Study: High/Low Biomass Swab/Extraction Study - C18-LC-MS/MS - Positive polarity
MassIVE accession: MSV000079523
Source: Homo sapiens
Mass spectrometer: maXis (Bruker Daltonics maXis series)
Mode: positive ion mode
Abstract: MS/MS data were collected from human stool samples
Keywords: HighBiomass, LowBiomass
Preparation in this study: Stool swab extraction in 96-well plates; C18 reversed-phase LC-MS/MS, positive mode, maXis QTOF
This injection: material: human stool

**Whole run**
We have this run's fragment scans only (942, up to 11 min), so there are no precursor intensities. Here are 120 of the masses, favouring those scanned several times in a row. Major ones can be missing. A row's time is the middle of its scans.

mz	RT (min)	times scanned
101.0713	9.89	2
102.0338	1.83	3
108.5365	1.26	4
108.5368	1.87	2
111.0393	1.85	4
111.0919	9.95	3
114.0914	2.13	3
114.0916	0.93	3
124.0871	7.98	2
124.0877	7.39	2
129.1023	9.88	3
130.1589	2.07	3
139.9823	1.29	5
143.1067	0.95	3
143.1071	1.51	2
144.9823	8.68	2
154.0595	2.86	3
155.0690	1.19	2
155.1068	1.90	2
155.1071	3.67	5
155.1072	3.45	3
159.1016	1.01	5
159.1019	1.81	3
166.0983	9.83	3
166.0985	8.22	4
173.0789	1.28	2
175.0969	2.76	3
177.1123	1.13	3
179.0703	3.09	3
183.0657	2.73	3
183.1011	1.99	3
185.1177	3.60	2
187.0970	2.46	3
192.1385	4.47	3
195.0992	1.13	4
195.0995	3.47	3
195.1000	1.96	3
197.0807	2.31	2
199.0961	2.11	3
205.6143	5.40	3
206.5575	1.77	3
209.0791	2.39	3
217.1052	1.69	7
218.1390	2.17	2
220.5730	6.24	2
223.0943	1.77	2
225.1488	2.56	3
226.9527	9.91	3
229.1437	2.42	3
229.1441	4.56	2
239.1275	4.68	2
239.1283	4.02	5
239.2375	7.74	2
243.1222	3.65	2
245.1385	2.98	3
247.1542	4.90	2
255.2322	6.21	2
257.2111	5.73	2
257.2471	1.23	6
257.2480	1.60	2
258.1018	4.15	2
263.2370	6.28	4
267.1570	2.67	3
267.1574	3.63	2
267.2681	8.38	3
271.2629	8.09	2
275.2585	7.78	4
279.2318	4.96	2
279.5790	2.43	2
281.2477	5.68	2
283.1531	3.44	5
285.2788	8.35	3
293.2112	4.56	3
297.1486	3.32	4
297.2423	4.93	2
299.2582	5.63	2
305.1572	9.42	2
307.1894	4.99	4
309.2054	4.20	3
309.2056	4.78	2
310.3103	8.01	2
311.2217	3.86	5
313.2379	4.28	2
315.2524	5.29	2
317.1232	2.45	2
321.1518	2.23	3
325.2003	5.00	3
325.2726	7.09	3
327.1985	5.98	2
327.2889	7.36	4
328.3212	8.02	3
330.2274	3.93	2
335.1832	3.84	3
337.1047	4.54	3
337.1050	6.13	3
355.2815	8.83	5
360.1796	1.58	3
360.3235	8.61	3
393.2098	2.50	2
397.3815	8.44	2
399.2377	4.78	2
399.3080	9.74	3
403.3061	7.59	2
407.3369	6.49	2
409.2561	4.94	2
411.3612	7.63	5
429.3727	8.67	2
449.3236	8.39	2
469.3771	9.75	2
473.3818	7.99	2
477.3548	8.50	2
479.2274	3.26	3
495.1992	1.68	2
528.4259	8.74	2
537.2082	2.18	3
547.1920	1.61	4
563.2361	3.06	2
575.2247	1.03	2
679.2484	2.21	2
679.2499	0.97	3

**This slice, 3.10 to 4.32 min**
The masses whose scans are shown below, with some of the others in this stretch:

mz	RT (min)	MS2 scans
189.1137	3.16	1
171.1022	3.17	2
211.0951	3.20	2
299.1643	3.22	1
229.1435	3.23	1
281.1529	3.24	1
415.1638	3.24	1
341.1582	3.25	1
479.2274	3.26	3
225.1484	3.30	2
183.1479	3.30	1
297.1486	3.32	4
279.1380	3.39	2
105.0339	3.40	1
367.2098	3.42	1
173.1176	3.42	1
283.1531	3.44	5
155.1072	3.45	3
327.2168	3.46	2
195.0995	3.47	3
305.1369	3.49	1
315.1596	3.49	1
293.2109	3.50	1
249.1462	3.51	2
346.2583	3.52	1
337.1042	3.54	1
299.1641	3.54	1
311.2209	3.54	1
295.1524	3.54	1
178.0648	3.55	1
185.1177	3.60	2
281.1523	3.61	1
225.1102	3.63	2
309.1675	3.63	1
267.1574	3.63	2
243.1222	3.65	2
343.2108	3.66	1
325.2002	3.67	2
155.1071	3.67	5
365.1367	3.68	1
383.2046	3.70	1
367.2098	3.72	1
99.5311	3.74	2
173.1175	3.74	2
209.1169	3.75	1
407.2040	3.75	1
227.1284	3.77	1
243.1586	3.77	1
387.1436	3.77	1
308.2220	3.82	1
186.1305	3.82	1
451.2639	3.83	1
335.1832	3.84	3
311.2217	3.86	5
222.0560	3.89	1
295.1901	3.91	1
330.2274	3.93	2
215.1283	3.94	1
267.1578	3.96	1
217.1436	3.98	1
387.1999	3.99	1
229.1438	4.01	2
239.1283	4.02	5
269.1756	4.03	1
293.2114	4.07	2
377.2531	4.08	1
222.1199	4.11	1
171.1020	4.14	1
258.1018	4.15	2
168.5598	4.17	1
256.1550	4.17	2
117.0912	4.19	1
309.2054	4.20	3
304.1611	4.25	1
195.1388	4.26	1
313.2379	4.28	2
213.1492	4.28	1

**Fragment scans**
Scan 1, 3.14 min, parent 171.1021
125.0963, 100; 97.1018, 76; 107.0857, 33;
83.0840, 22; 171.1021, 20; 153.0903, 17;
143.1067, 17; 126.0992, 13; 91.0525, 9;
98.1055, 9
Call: Composition C9H15O3+; not identified further.
Peak assignments: 171.1021 C9H15O3+ (precursor) | 153.0903 C9H13O2+ (loss of H2O) | 143.1067 C8H15O2+ (loss of CO) | 125.0963 C8H13O+ (loss of CH2O2) | 107.0857 C8H11+ (loss of CH2O2 + H2O) | 97.1018 C7H13+ (loss of C2H2O3)

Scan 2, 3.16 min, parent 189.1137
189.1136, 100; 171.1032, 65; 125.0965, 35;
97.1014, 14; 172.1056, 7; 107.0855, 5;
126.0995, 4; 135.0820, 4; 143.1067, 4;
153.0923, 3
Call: [M+H]+ of Azelaic acid (C9H16O4); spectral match. O=C(O)CCCCCCCC(=O)O.
Peak assignments: 189.1136 C9H17O4+ (precursor) | 171.1032 C9H15O3+ (loss of H2O) | 153.0923 C9H13O2+ (loss of 2 H2O) | 143.1067 C8H15O2+ (loss of CH2O2) | 135.0820 C9H11O+ (loss of 3 H2O) | 125.0965 C8H13O+ (loss of CH2O2 + H2O) | 107.0855 C8H11+ | 97.1014 C7H13+ (loss of C2H4O4)

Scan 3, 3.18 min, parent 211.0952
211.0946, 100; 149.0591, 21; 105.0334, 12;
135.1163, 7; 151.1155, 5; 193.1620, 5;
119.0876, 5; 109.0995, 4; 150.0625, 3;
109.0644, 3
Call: [M+H]+ of C11H14O4; best candidate, uncertain: 2-(2-Hydroxyethoxy)ethyl benzoate, O=C(OCCOCCO)c1ccccc1. Likely class: Benzene and substituted derivatives. A better scan would help confirm this.
Peak assignments: 211.0946 C11H15O4+ (precursor) | 149.0591 C9H9O2+ (loss of C2H6O2) | 109.0644 C7H9O+ | 105.0334 C7H5O+
Chance of each structure for C11H14O4 [M+H]+: 2-(2-Hydroxyethoxy)ethyl benzoate, O=C(OCCOCCO)c1ccccc1 0.68 | none of these 0.32

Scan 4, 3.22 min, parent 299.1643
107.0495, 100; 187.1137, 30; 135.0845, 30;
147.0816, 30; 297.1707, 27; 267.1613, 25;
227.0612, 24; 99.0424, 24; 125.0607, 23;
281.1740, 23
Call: Tentative composition C19H23O3+. May be an in-source fragment. Some main peaks are unassigned, so the spectrum may be mixed.

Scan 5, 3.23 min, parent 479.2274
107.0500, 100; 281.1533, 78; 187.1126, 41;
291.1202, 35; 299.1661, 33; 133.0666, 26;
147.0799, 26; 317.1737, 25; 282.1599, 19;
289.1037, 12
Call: Likely formula C25H34O9 ([M+H]+, ion C25H35O9+).
Peak assignments: 317.1737 C19H25O4+ | 299.1661 C19H23O3+ | 291.1202 C16H19O5+ | 281.1533 C19H21O2+ | 187.1126 C13H15O+ | 147.0799 C10H11O+ | 107.0500 C7H7O+
Chance of each structure for C25H34O9 [M+H]+: OCC1OC(OC(CCc2ccc(O)cc2)CC(O)CCc2ccc(O)cc2)C(O)C(O)C1O 0.38 | OCC1OC(OC(CCc2ccc(O)cc2)C(O)CCCc2ccc(O)cc2)C(O)C(O)C1O 0.06 | none of these 0.56

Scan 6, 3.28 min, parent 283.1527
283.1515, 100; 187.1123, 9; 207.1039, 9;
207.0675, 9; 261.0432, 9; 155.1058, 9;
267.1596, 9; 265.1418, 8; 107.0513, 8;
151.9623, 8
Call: Tentative composition C15H23O5+. A better scan would help confirm this.

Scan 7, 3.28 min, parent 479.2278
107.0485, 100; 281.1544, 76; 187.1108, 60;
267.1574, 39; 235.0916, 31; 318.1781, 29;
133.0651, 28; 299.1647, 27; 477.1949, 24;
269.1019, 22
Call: Likely formula C25H34O9 ([M+H]+, ion C25H35O9+).

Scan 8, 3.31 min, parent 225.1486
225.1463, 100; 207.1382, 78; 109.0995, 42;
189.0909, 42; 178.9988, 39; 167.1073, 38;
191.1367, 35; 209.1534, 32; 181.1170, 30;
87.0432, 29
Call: Precursor loses H2O to 207.1382. Small ions: 87.0432 C4H7O2+.

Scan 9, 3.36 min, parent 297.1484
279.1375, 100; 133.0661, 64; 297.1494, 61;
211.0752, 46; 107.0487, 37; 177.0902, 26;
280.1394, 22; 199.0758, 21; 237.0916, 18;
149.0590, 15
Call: Likely formula C19H20O3 ([M+H]+, ion C19H21O3+).
Peak assignments: 297.1494 C19H21O3+ (precursor) | 279.1375 C19H19O2+ (loss of H2O) | 237.0916 C16H13O2+ (loss of C3H8O) | 211.0752 C14H11O2+ (loss of C5H10O) | 199.0758 C13H11O2+ (loss of C6H10O) | 177.0902 C11H13O2+ | 149.0590 C9H9O2+ | 133.0661 C9H9O+ | 107.0487 C7H7O+

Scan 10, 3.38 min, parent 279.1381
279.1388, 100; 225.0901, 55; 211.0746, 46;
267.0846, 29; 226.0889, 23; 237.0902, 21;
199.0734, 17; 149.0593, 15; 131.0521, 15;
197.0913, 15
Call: Composition C19H19O2+; not identified further. Another ion of the same compound would help confirm this.

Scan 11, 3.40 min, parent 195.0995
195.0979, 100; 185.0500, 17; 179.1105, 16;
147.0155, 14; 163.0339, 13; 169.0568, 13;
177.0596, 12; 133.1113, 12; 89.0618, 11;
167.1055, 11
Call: Composition C9H16NaO3+; not identified further. Another ion of the same compound would help confirm this. Some main peaks are unassigned, so the spectrum may be mixed.

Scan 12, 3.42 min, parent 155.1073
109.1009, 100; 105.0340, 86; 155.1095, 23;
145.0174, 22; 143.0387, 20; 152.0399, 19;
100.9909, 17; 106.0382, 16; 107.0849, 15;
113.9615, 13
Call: Composition C9H15O2+; not identified further. Some main peaks are unassigned, so the spectrum may be mixed.

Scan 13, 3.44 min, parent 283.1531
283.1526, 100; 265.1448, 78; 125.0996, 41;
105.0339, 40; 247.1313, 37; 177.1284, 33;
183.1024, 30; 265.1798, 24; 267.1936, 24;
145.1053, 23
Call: Tentative composition C15H23O5+.

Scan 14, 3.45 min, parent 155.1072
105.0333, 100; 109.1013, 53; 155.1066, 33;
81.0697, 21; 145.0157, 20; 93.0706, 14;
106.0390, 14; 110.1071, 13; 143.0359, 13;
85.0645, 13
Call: Composition C9H15O2+; not identified further. Some main peaks are unassigned, so the spectrum may be mixed.

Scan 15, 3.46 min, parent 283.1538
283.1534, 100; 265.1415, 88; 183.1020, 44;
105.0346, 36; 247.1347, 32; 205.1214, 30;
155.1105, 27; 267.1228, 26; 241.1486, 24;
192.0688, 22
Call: Tentative composition C15H23O5+.

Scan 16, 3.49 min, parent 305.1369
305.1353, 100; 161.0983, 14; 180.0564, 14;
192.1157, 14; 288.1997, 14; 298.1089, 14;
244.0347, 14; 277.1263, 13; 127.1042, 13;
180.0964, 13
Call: Tentative composition C15H22NaO5+. A better scan would help confirm this. Some main peaks are unassigned, so the spectrum may be mixed.

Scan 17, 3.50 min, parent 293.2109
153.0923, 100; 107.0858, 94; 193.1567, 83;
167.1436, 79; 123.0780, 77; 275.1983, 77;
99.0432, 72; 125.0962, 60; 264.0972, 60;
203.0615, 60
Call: Tentative composition C18H29O3+.

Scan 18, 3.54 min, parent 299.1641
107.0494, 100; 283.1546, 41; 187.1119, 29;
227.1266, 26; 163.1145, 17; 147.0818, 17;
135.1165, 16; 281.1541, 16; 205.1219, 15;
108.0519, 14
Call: Composition C19H23O3+; not identified further.
Peak assignments: 281.1541 C19H21O2+ (loss of H2O) | 205.1219 C13H17O2+ (loss of C6H6O) | 187.1119 C13H15O+ | 147.0818 C10H11O+ | 135.1165 C10H15+ | 107.0494 C7H7O+

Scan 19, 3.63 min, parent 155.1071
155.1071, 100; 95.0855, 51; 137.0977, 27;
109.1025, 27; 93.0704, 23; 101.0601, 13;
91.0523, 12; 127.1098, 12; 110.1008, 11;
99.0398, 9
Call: Likely formula C9H14O2 ([M+H]+, ion C9H15O2+). Likely class: Lactones.
Peak assignments: 155.1071 C9H15O2+ (precursor) | 137.0977 C9H13O+ (loss of H2O) | 109.1025 C8H13+ (loss of CH2O2) | 101.0601 C5H9O2+ (loss of C4H6) | 95.0855 C7H11+ (loss of C2H4O2) | 93.0704 C7H9+ (loss of C2H6O2)

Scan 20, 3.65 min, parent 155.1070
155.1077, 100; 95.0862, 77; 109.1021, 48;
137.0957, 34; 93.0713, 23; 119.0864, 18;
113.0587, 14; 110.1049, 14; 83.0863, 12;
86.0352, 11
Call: Composition C9H15O2+; not identified further.
Peak assignments: 155.1077 C9H15O2+ (precursor) | 137.0957 C9H13O+ (loss of H2O) | 119.0864 C9H11+ (loss of 2 H2O) | 113.0587 C6H9O2+ (loss of C3H6) | 109.1021 C8H13+ (loss of CH2O2) | 95.0862 C7H11+ (loss of C2H4O2) | 93.0713 C7H9+ (loss of C2H6O2) | 83.0863 C6H11+ (loss of C3H4O2)

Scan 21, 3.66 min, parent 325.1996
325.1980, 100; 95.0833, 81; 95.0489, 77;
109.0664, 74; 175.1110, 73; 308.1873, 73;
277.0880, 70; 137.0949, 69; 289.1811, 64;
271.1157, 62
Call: Tentative composition C18H29O5+. A better scan would help confirm this. Some main peaks are unassigned, so the spectrum may be mixed.

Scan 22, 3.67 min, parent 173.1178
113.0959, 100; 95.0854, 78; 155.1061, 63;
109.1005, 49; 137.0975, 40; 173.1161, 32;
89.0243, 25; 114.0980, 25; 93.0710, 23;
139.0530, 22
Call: Composition C9H17O3+; not identified further.
Peak assignments: 173.1161 C9H17O3+ (precursor) | 155.1061 C9H15O2+ (loss of H2O) | 137.0975 C9H13O+ (loss of 2 H2O) | 113.0959 C7H13O+ (loss of C2H4O2) | 109.1005 C8H13+ (loss of CH2O2 + H2O) | 95.0854 C7H11+ (loss of C2H6O3) | 93.0710 C7H9+ | 89.0243 C3H5O3+ (loss of C6H12)

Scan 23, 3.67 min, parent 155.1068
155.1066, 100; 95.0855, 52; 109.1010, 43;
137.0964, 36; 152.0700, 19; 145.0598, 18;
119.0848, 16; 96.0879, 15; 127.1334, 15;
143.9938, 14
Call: Composition C9H15O2+; not identified further.
Peak assignments: 155.1066 C9H15O2+ (precursor) | 137.0964 C9H13O+ (loss of H2O) | 119.0848 C9H11+ (loss of 2 H2O) | 109.1010 C8H13+ (loss of CH2O2) | 95.0855 C7H11+ (loss of C2H4O2)
Chance of each structure for C9H14O2 [M+H]+: Godecke, O=C1CC2(CCCCC2)CO1 0.12 | Octahydrocoumarin, trans-(-)-, O=C1CCC2CCCCC2O1 0.11 | 8-methyl-2-oxaspiro[4.4]nonan-3-one, CC1CCC2(COC(=O)C2)C1 0.08 | 8-oxaspiro[4.5]decan-9-one, O=C1CC2(CCCC2)CCO1 0.03 | none of these 0.66

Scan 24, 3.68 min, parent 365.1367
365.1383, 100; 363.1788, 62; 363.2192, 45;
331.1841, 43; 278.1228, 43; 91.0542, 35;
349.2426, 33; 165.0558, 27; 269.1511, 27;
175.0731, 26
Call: Tentative composition C20H22NaO5+. Another ion of the same compound would help confirm this. Some main peaks are unassigned, so the spectrum may be mixed.

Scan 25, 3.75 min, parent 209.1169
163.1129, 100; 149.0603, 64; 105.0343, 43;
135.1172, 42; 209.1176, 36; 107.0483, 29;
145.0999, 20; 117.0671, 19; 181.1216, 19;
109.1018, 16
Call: Composition C12H17O3+; not identified further.
Peak assignments: 209.1176 C12H17O3+ (precursor) | 181.1216 C11H17O2+ (loss of CO) | 163.1129 C11H15O+ (loss of CH2O2) | 149.0603 C9H9O2+ (loss of C3H8O) | 145.0999 C11H13+ (loss of CH2O2 + H2O) | 135.1172 C10H15+ (loss of C2H2O3) | 109.1018 C8H13+ | 107.0483 C7H7O+ | 105.0343 C7H5O+

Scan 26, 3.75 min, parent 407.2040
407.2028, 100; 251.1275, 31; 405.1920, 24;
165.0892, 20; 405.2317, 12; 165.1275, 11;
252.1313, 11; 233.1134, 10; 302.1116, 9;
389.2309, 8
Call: No annotation.

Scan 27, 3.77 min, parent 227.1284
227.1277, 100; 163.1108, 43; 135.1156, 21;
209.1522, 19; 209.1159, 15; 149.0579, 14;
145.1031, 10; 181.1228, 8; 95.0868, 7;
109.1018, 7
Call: Composition C12H19O4+; not identified further.
Peak assignments: 227.1277 C12H19O4+ (precursor) | 209.1159 C12H17O3+ (loss of H2O) | 181.1228 C11H17O2+ (loss of CH2O2) | 163.1108 C11H15O+ (loss of CH2O2 + H2O) | 135.1156 C10H15+ (loss of C2H4O4) | 109.1018 C8H13+ | 95.0868 C7H11+

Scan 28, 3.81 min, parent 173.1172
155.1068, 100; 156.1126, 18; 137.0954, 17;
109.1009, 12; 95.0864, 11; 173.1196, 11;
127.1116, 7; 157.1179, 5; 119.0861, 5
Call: Likely formula C9H16O3 ([M+H]+, ion C9H17O3+).
Peak assignments: 155.1068 C9H15O2+ (loss of H2O) | 137.0954 C9H13O+ (loss of 2 H2O) | 127.1116 C8H15O+ (loss of CH2O2) | 119.0861 C9H11+ (loss of 3 H2O) | 109.1009 C8H13+ (loss of CH2O2 + H2O) | 95.0864 C7H11+ (loss of C2H6O3)
Chance of each structure for C9H16O3 [M+H]+: 4-oxononanoic acid, CCCCCC(=O)CCC(=O)O 0.20 | 6-(2-hydroxybutyl)oxan-2-one, CCC(O)CC1CCCC(=O)O1 0.06 | none of these 0.74

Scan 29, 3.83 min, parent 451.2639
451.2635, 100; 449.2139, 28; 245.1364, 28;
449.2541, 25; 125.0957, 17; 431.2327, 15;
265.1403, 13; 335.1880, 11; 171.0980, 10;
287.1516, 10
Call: No confident match or formula.

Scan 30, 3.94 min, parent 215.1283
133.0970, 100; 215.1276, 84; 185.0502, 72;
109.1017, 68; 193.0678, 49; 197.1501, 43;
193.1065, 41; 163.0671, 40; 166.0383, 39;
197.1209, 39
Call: Tentative composition C11H19O4+. Some main peaks are unassigned, so the spectrum may be mixed.

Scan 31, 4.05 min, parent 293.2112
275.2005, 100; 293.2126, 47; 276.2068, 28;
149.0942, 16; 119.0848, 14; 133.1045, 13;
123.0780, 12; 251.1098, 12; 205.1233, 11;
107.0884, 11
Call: Composition C18H29O3+; not identified further.
Peak assignments: 293.2126 C18H29O3+ (precursor) | 275.2005 C18H27O2+ (loss of H2O) | 205.1233 C13H17O2+ (loss of C5H12O) | 119.0848 C9H11+

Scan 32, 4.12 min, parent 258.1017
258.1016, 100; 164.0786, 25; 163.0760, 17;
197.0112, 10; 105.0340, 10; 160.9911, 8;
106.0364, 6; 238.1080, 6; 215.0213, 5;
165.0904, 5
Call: Unassigned.

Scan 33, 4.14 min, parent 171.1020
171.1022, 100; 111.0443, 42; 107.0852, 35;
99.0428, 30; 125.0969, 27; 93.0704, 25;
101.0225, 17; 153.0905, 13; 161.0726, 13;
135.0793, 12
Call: Composition C9H15O3+; not identified further.
Peak assignments: 171.1022 C9H15O3+ (precursor) | 153.0905 C9H13O2+ (loss of H2O) | 135.0793 C9H11O+ (loss of 2 H2O) | 125.0969 C8H13O+ (loss of CH2O2) | 111.0443 C6H7O2+ (loss of C3H8O) | 107.0852 C8H11+ (loss of CH2O2 + H2O) | 101.0225 C4H5O3+ (loss of C5H10) | 99.0428 C5H7O2+ (loss of C4H8O) | 93.0704 C7H9+ (loss of C2H6O3)

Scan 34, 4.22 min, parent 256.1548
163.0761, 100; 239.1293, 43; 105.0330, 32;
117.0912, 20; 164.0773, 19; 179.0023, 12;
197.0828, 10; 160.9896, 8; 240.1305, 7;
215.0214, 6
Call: Likely formula C13H18O4 ([M+NH4]+, ion C13H22NO4+). Likely class: Benzene and substituted derivatives.
Peak assignments: 239.1293 C13H19O4+ (loss of NH3) | 197.0828 C10H13O4+ (loss of C3H9N) | 163.0761 C10H11O2+ | 117.0912 C6H13O2+ | 105.0330 C7H5O+
Chance of each structure for C13H18O4 [M+NH4]+: 1-(2-hydroxypropoxy)propan-2-yl benzoate, CC(O)COCC(C)OC(=O)c1ccccc1 0.28 | 1-(1-hydroxypropan-2-yloxy)propan-2-yl benzoate, CC(CO)OCC(C)OC(=O)c1ccccc1 0.09 | 2-(2-hydroxypropoxy)propyl benzoate, CC(O)COC(C)COC(=O)c1ccccc1 0.07 | 2-(1-hydroxypropan-2-yloxy)propyl benzoate, CC(CO)OC(C)COC(=O)c1ccccc1 0.03 | none of these 0.53

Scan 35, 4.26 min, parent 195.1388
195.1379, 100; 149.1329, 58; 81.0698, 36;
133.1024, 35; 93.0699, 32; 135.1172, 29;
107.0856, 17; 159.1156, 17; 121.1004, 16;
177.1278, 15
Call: Composition C12H19O2+; not identified further.
Peak assignments: 195.1379 C12H19O2+ (precursor) | 177.1278 C12H17O+ (loss of H2O) | 159.1156 C12H15+ (loss of 2 H2O) | 149.1329 C11H17+ (loss of CH2O2) | 135.1172 C10H15+ (loss of C2H4O2) | 133.1024 C10H13+ (loss of C2H6O2) | 121.1004 C9H13+ (loss of C3H6O2) | 107.0856 C8H11+ (loss of C4H8O2) | 93.0699 C7H9+ | 81.0698 C6H9+

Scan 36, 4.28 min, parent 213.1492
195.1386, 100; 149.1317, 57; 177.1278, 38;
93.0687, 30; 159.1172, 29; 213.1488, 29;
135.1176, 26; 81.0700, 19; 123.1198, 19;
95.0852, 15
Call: Composition C12H21O3+; not identified further.
Peak assignments: 213.1488 C12H21O3+ (precursor) | 195.1386 C12H19O2+ (loss of H2O) | 177.1278 C12H17O+ (loss of 2 H2O) | 159.1172 C12H15+ (loss of 3 H2O) | 149.1317 C11H17+ (loss of CH2O2 + H2O) | 135.1176 C10H15+ (loss of C2H6O3) | 95.0852 C7H11+ | 93.0687 C7H9+ | 81.0700 C6H9+

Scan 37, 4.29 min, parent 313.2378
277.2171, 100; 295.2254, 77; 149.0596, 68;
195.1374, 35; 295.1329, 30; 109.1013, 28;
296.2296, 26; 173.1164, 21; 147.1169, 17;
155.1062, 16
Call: Composition C18H33O4+; not identified further.
Peak assignments: 295.2254 C18H31O3+ (loss of H2O) | 277.2171 C18H29O2+ (loss of 2 H2O) | 195.1374 C12H19O2+ | 173.1164 C9H17O3+ | 155.1062 C9H15O2+ | 149.0596 C9H9O2+ | 147.1169 C11H15+ | 109.1013 C8H13+

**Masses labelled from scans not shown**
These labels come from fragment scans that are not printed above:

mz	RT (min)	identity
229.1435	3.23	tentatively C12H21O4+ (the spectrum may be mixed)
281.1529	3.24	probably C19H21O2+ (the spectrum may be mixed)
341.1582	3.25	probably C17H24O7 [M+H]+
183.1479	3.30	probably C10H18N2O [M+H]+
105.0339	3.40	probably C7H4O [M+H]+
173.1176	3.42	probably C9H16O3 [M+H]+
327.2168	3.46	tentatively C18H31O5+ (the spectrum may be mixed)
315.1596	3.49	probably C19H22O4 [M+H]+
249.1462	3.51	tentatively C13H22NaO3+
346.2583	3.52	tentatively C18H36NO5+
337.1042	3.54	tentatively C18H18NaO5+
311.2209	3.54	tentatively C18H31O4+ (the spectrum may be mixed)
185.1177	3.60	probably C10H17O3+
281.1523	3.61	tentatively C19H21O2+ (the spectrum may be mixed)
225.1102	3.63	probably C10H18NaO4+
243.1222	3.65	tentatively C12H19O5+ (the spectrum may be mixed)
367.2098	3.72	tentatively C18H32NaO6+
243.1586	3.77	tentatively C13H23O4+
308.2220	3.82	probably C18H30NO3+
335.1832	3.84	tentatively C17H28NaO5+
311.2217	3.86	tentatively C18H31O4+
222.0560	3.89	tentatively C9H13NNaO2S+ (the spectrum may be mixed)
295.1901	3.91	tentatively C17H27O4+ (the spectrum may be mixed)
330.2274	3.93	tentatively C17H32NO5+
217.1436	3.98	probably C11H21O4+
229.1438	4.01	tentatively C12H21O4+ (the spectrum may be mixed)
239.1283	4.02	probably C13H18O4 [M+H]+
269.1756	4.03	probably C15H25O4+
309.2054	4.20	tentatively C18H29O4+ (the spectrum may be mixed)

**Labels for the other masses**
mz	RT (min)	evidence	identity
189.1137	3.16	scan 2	putatively Azelaic acid, C9H16O4 [M+H]+
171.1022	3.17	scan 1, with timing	probably [M+H-H2O]+ of the molecule that gives 189.1137 (putatively Azelaic acid)
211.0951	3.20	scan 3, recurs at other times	tentatively 2-(2-Hydroxyethoxy)ethyl benzoate, C11H14O4 [M+H]+, usually a lab contaminant (perhaps background, or a peak's tail)
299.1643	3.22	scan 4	tentatively C19H23O3+ (the spectrum may be mixed)
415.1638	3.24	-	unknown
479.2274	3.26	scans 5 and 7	probably C25H34O9 [M+H]+
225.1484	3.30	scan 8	unknown
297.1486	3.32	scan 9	probably C19H20O3 [M+H]+
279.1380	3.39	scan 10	probably C19H19O2+
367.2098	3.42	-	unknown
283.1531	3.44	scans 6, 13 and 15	tentatively C15H23O5+
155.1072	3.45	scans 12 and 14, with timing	probably [M+H-H2O]+ of the molecule that gives 173.1176 (C9H16O3)
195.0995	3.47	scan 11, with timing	probably [M+Na]+ of the molecule that gives 173.1176 (C9H16O3)
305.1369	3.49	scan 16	tentatively C15H22NaO5+ (the spectrum may be mixed)
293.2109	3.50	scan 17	tentatively C18H29O3+
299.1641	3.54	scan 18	C19H23O3+
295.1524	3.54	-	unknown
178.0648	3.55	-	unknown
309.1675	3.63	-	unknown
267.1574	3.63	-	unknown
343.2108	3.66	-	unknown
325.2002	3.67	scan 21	tentatively C18H29O5+ (the spectrum may be mixed)
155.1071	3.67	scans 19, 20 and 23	probably C9H14O2 [M+H]+
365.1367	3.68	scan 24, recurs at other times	tentatively C20H22NaO5+ (the spectrum may be mixed) (perhaps background, or a peak's tail)
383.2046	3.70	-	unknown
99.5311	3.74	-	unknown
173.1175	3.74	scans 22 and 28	probably C9H16O3 [M+H]+
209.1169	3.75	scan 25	C12H17O3+
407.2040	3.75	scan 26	unknown
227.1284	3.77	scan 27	C12H19O4+
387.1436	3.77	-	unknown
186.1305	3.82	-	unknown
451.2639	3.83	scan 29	unknown
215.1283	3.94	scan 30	tentatively C11H19O4+ (the spectrum may be mixed)
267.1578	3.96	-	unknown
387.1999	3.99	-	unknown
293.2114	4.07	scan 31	C18H29O3+
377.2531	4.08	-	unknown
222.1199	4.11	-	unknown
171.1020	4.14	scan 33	C9H15O3+
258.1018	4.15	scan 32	unknown
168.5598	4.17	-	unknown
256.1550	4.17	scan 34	probably C13H18O4 [M+NH4]+
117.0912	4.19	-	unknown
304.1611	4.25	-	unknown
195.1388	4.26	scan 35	C12H19O2+
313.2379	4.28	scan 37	C18H33O4+
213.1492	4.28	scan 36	C12H21O3+

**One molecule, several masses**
- At 3.16 min, 2 masses probably come from one molecule, putatively Azelaic acid (C9H16O4): 189.1137 [M+H]+ and 171.1022 [M+H-H2O]+.
- At 3.42 min, 3 masses probably come from one molecule, C9H16O3: 173.1176 [M+H]+, 195.0995 [M+Na]+ and 155.1072 [M+H-H2O]+.